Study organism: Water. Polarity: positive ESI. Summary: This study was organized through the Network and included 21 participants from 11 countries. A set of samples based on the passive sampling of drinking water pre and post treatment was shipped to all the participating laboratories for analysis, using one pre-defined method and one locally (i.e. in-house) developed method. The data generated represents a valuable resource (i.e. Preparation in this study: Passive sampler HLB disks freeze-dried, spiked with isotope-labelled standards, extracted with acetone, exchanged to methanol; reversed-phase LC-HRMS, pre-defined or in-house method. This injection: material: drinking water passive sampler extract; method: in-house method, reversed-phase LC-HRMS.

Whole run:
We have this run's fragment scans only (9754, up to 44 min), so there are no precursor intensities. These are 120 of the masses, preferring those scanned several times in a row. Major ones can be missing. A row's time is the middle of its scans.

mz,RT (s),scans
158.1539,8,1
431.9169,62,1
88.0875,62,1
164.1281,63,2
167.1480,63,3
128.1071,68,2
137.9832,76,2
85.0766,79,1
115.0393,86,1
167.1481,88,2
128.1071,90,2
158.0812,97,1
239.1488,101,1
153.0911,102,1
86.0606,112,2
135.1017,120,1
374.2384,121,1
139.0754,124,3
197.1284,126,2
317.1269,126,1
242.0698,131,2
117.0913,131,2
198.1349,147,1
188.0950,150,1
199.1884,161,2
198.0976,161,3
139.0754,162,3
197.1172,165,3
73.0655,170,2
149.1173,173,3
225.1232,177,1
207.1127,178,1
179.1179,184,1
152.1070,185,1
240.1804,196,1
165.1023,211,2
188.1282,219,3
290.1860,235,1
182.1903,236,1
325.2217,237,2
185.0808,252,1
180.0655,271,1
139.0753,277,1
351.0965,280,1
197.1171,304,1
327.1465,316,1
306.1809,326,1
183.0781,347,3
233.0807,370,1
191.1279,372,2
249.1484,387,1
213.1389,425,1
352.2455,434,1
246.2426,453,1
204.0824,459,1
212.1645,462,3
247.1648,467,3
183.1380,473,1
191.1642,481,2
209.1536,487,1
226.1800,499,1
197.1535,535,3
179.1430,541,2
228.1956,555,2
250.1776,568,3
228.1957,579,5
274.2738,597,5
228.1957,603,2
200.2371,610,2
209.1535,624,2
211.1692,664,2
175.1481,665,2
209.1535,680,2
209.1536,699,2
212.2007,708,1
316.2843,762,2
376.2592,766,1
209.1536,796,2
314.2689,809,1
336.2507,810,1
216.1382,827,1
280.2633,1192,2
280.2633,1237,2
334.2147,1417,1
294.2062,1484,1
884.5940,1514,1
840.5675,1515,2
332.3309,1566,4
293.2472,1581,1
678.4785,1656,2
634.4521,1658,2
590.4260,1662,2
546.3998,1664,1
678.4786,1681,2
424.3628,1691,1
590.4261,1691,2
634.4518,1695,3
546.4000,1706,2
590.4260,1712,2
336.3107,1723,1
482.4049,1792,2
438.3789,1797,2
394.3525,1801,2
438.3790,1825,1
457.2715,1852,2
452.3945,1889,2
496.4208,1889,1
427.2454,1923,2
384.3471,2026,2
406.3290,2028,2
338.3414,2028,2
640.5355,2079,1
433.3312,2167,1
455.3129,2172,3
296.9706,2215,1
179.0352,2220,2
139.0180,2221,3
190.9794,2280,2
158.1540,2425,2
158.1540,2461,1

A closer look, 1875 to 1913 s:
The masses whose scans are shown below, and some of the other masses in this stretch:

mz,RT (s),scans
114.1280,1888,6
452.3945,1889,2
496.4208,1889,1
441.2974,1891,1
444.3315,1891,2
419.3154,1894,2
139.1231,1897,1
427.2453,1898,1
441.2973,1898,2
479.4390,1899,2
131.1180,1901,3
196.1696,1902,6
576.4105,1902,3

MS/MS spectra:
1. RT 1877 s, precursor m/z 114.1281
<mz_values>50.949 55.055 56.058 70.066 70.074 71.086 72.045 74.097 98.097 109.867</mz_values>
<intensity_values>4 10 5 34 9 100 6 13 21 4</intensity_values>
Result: Tentative composition C7H16N+. (p = 0.67).
Peaks: 55.055: C4H7+ (C3H9N lost); 70.066: C4H8N+ (C3H8 lost); 71.086: C5H11+ (C2H5N lost); 74.097: C4H12N+ (C3H4 lost); 98.097: C6H12N+ (CH4 lost)

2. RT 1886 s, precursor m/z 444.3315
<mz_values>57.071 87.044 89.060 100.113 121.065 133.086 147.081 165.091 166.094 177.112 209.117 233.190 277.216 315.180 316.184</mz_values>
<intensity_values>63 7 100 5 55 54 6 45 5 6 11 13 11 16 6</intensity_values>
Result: Likely CC(C)(C)CC(C)(C)c1ccc(OCCOCCOCCOCCOCCO)cc1 (C24H42O6, [M+NH4]+). (p = 0.75). Likely class: Benzene and substituted derivatives.
Ranked candidates for C24H42O6 [M+NH4]+: CC(C)(C)CC(C)(C)c1ccc(OCCOCCOCCOCCOCCO)cc1, p=0.75; not listed, p=0.25
Peaks: 57.071: C4H9+ from *C(C)(C)C; 87.044: C4H7O2+; 121.065: C8H9O+; 147.081: C10H11O+; 165.091: C10H13O2+; 209.117: C12H17O3+; 233.190: C16H25O+ from *CCOc1ccc(C(C)(C)CC(C)(C)C)cc1; 315.180: C16H27O6+ from *c1ccc(OCCOCCOCCOCCOCCO)cc1

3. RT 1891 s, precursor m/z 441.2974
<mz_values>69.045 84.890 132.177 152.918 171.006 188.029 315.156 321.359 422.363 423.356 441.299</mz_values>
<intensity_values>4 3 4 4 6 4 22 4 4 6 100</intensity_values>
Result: Ion formula C26H42NaO4+; adduct and structure open. This scan alone may not settle the call.

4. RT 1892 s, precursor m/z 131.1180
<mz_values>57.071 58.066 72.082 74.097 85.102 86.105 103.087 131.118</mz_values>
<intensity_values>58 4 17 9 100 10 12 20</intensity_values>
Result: Ion C6H15N2O+, likely [M+H]+ of C6H14N2O; structure open.

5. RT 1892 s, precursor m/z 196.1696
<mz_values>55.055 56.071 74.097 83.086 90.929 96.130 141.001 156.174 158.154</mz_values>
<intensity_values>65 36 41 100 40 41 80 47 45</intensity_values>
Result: Tentative composition C12H22NO+. (p = 0.73).
Peaks: 55.055: C4H7+ (C8H15NO lost); 74.097: C4H12N+ (C8H10O lost); 83.086: C6H11+ (C6H11NO lost); 158.154: C9H20NO+ (C3H2 lost)

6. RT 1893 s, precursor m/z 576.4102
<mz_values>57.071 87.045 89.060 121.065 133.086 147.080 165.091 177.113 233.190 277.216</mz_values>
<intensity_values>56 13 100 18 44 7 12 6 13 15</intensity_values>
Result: Likely Anapoe-X-114, CC(C)(C)CC(C)(C)c1ccc(OCCOCCOCCOCCOCCOCCOCCOCCO)cc1 (C30H54O9, [M+NH4]+). (p = 0.72).
Ranked candidates for C30H54O9 [M+NH4]+: Anapoe-X-114, CC(C)(C)CC(C)(C)c1ccc(OCCOCCOCCOCCOCCOCCOCCOCCO)cc1, p=0.72; not listed, p=0.28
Peaks: 57.071: C4H9+ from *C(C)(C)C; 87.045: C4H7O2+; 89.060: C4H9O2+ from *CCOCCO; 121.065: C8H9O+; 133.086: C6H13O3+ from *CCOCCOCCO; 147.080: C10H11O+; 165.091: C10H13O2+; 177.113: C8H17O4+ from *CCOCCOCCOCCO; 233.190: C16H25O+ from *CCOc1ccc(C(C)(C)CC(C)(C)C)cc1; 277.216: C18H29O2+ from *CCOCCOc1ccc(C(C)(C)CC(C)(C)C)cc1

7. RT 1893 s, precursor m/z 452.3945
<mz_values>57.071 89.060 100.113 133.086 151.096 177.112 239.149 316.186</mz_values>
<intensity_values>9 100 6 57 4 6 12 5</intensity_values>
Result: Likely CCCCCCCCCCCCCCOCCOCCOCCOCCOCCO or a close isomer (C24H50O6, [M+NH4]+). (p = 0.73). Likely class: Organooxygen compounds.
Peaks: 57.071: C4H9+; 151.096: C6H15O4+; 239.149: C10H23O6+

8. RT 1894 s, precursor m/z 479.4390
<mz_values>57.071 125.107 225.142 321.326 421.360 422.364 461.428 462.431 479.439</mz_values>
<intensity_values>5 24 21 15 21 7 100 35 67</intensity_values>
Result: Mass differences fit H2O to 461.428. Small ions: 125.107 C7H13N2+. No confident formula. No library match.

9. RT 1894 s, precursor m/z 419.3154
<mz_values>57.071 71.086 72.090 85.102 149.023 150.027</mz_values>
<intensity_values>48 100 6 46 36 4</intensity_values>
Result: Ion C26H43O4+, likely [M+H]+ of C26H42O4; structure open. (p = 0.97).
Peaks: 57.071: C4H9+; 71.086: C5H11+; 85.102: C6H13+; 149.023: C8H5O3+

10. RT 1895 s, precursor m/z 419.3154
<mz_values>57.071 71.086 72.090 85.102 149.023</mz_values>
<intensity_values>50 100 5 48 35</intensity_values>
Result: Ion C26H43O4+, likely [M+H]+ of C26H42O4; structure open. (p = 0.97). Likely class: Benzene and substituted derivatives.
Peaks: 57.071: C4H9+; 71.086: C5H11+; 85.102: C6H13+; 149.023: C8H5O3+

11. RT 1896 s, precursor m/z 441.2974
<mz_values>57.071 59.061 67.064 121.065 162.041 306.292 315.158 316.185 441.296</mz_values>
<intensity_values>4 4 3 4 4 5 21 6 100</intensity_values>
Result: Tentative composition C26H42NaO4+. (p = 0.59).
Ranked candidates for C26H42O4 [M+Na]+: Diisononyl phthalate, CC(C)CCCCCCOC(=O)c1ccccc1C(=O)OCCCCCCC(C)C, p=0.48; not listed, p=0.52
Peaks: 57.071: C4H9+; 121.065: C8H9O+; 315.158: C17H24NaO4+ (C9H18 lost); 441.296: C26H42NaO4+ (precursor)

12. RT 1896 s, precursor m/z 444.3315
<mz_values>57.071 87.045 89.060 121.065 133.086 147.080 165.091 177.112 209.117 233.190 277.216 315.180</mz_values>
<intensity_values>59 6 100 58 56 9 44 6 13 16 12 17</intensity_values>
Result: Likely CC(C)(C)CC(C)(C)c1ccc(OCCOCCOCCOCCOCCO)cc1 (C24H42O6, [M+NH4]+). (p = 0.75). Likely class: Benzene and substituted derivatives.
Ranked candidates for C24H42O6 [M+NH4]+: CC(C)(C)CC(C)(C)c1ccc(OCCOCCOCCOCCOCCO)cc1, p=0.75; not listed, p=0.25
Peaks: 57.071: C4H9+ from *C(C)(C)C; 87.045: C4H7O2+; 121.065: C8H9O+; 147.080: C10H11O+; 165.091: C10H13O2+; 209.117: C12H17O3+; 233.190: C16H25O+ from *CCOc1ccc(C(C)(C)CC(C)(C)C)cc1; 315.180: C16H27O6+ from *c1ccc(OCCOCCOCCOCCOCCO)cc1

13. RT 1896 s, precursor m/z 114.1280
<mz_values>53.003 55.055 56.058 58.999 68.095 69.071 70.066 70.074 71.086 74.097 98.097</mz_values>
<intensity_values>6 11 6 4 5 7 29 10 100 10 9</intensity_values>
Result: Tentative composition C7H16N+. (p = 0.67).
Peaks: 55.055: C4H7+ (C3H9N lost); 69.071: C5H9+ (C2H7N lost); 70.066: C4H8N+ (C3H8 lost); 71.086: C5H11+ (C2H5N lost); 74.097: C4H12N+ (C3H4 lost); 98.097: C6H12N+ (CH4 lost)

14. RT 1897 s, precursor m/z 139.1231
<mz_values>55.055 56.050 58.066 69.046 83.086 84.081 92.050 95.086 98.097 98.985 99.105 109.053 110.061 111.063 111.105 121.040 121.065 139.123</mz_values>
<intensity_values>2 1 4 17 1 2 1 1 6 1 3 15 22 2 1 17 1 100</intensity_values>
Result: Small ions: 98.097 C6H12N+, 95.086 C7H11+, 84.081 C5H10N+. No confident formula. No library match.

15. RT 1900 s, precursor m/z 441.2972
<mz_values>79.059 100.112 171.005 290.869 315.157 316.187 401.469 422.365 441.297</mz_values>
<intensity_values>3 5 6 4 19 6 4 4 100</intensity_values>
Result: Tentative composition C26H42NaO4+.

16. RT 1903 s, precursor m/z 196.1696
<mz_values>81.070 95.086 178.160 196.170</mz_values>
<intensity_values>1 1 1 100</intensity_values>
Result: Ion C12H22NO+, likely [M+H]+ of C12H21NO; structure open. (p = 0.90).
Ranked candidates for C12H21NO [M+H]+: NC1C(O)C2CCCC2C2CCCC12, p=0.05; CC=CC=CCCC1NCCCC1O (in silico), p=0.05; not listed, p=0.90
Peaks: 81.070: C6H9+ (C6H13NO lost); 95.086: C7H11+ (C5H11NO lost); 178.160: C12H20N+ (H2O lost); 196.170: C12H22NO+ (precursor)

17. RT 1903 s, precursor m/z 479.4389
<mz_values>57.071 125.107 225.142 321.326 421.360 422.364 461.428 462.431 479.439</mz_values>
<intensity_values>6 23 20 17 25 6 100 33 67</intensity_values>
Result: Mass differences fit H2O to 461.428. Small ions: 125.107 C7H13N2+. No confident formula. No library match.

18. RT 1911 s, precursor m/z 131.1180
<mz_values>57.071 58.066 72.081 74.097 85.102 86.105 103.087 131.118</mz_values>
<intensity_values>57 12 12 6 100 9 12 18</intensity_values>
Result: Ion C6H15N2O+, likely [M+H]+ of C6H14N2O; structure open.

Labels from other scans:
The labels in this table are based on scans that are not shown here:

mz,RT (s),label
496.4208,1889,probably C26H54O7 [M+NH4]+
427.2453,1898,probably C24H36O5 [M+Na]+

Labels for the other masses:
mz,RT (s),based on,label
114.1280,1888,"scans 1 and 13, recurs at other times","tentatively C7H16N+ (perhaps background, or a peak's tail)"
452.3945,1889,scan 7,"likely CCCCCCCCCCCCCCOCCOCCOCCOCCOCCO or an isomer, C24H50O6 [M+NH4]+, usually a lab contaminant"
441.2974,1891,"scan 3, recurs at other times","probably C26H42NaO4+ (perhaps background, or a peak's tail)"
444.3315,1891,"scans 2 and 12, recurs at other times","likely CC(C)(C)CC(C)(C)c1ccc(OCCOCCOCCOCCOCCO)cc1, C24H42O6 [M+NH4]+, usually a lab contaminant (perhaps background, or a peak's tail)"
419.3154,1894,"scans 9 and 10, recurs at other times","probably C26H42O4 [M+H]+ (perhaps background, or a peak's tail)"
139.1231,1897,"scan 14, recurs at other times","unknown (perhaps background, or a peak's tail)"
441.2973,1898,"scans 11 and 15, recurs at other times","tentatively C26H42NaO4+ (perhaps background, or a peak's tail)"
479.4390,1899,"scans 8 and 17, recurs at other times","unknown (perhaps background, or a peak's tail)"
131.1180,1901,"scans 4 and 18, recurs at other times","probably C6H14N2O [M+H]+ (perhaps background, or a peak's tail)"
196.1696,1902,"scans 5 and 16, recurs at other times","probably C12H21NO [M+H]+ (perhaps background, or a peak's tail)"
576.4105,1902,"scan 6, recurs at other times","likely Anapoe-X-114, C30H54O9 [M+NH4]+, usually a lab contaminant (perhaps background, or a peak's tail)"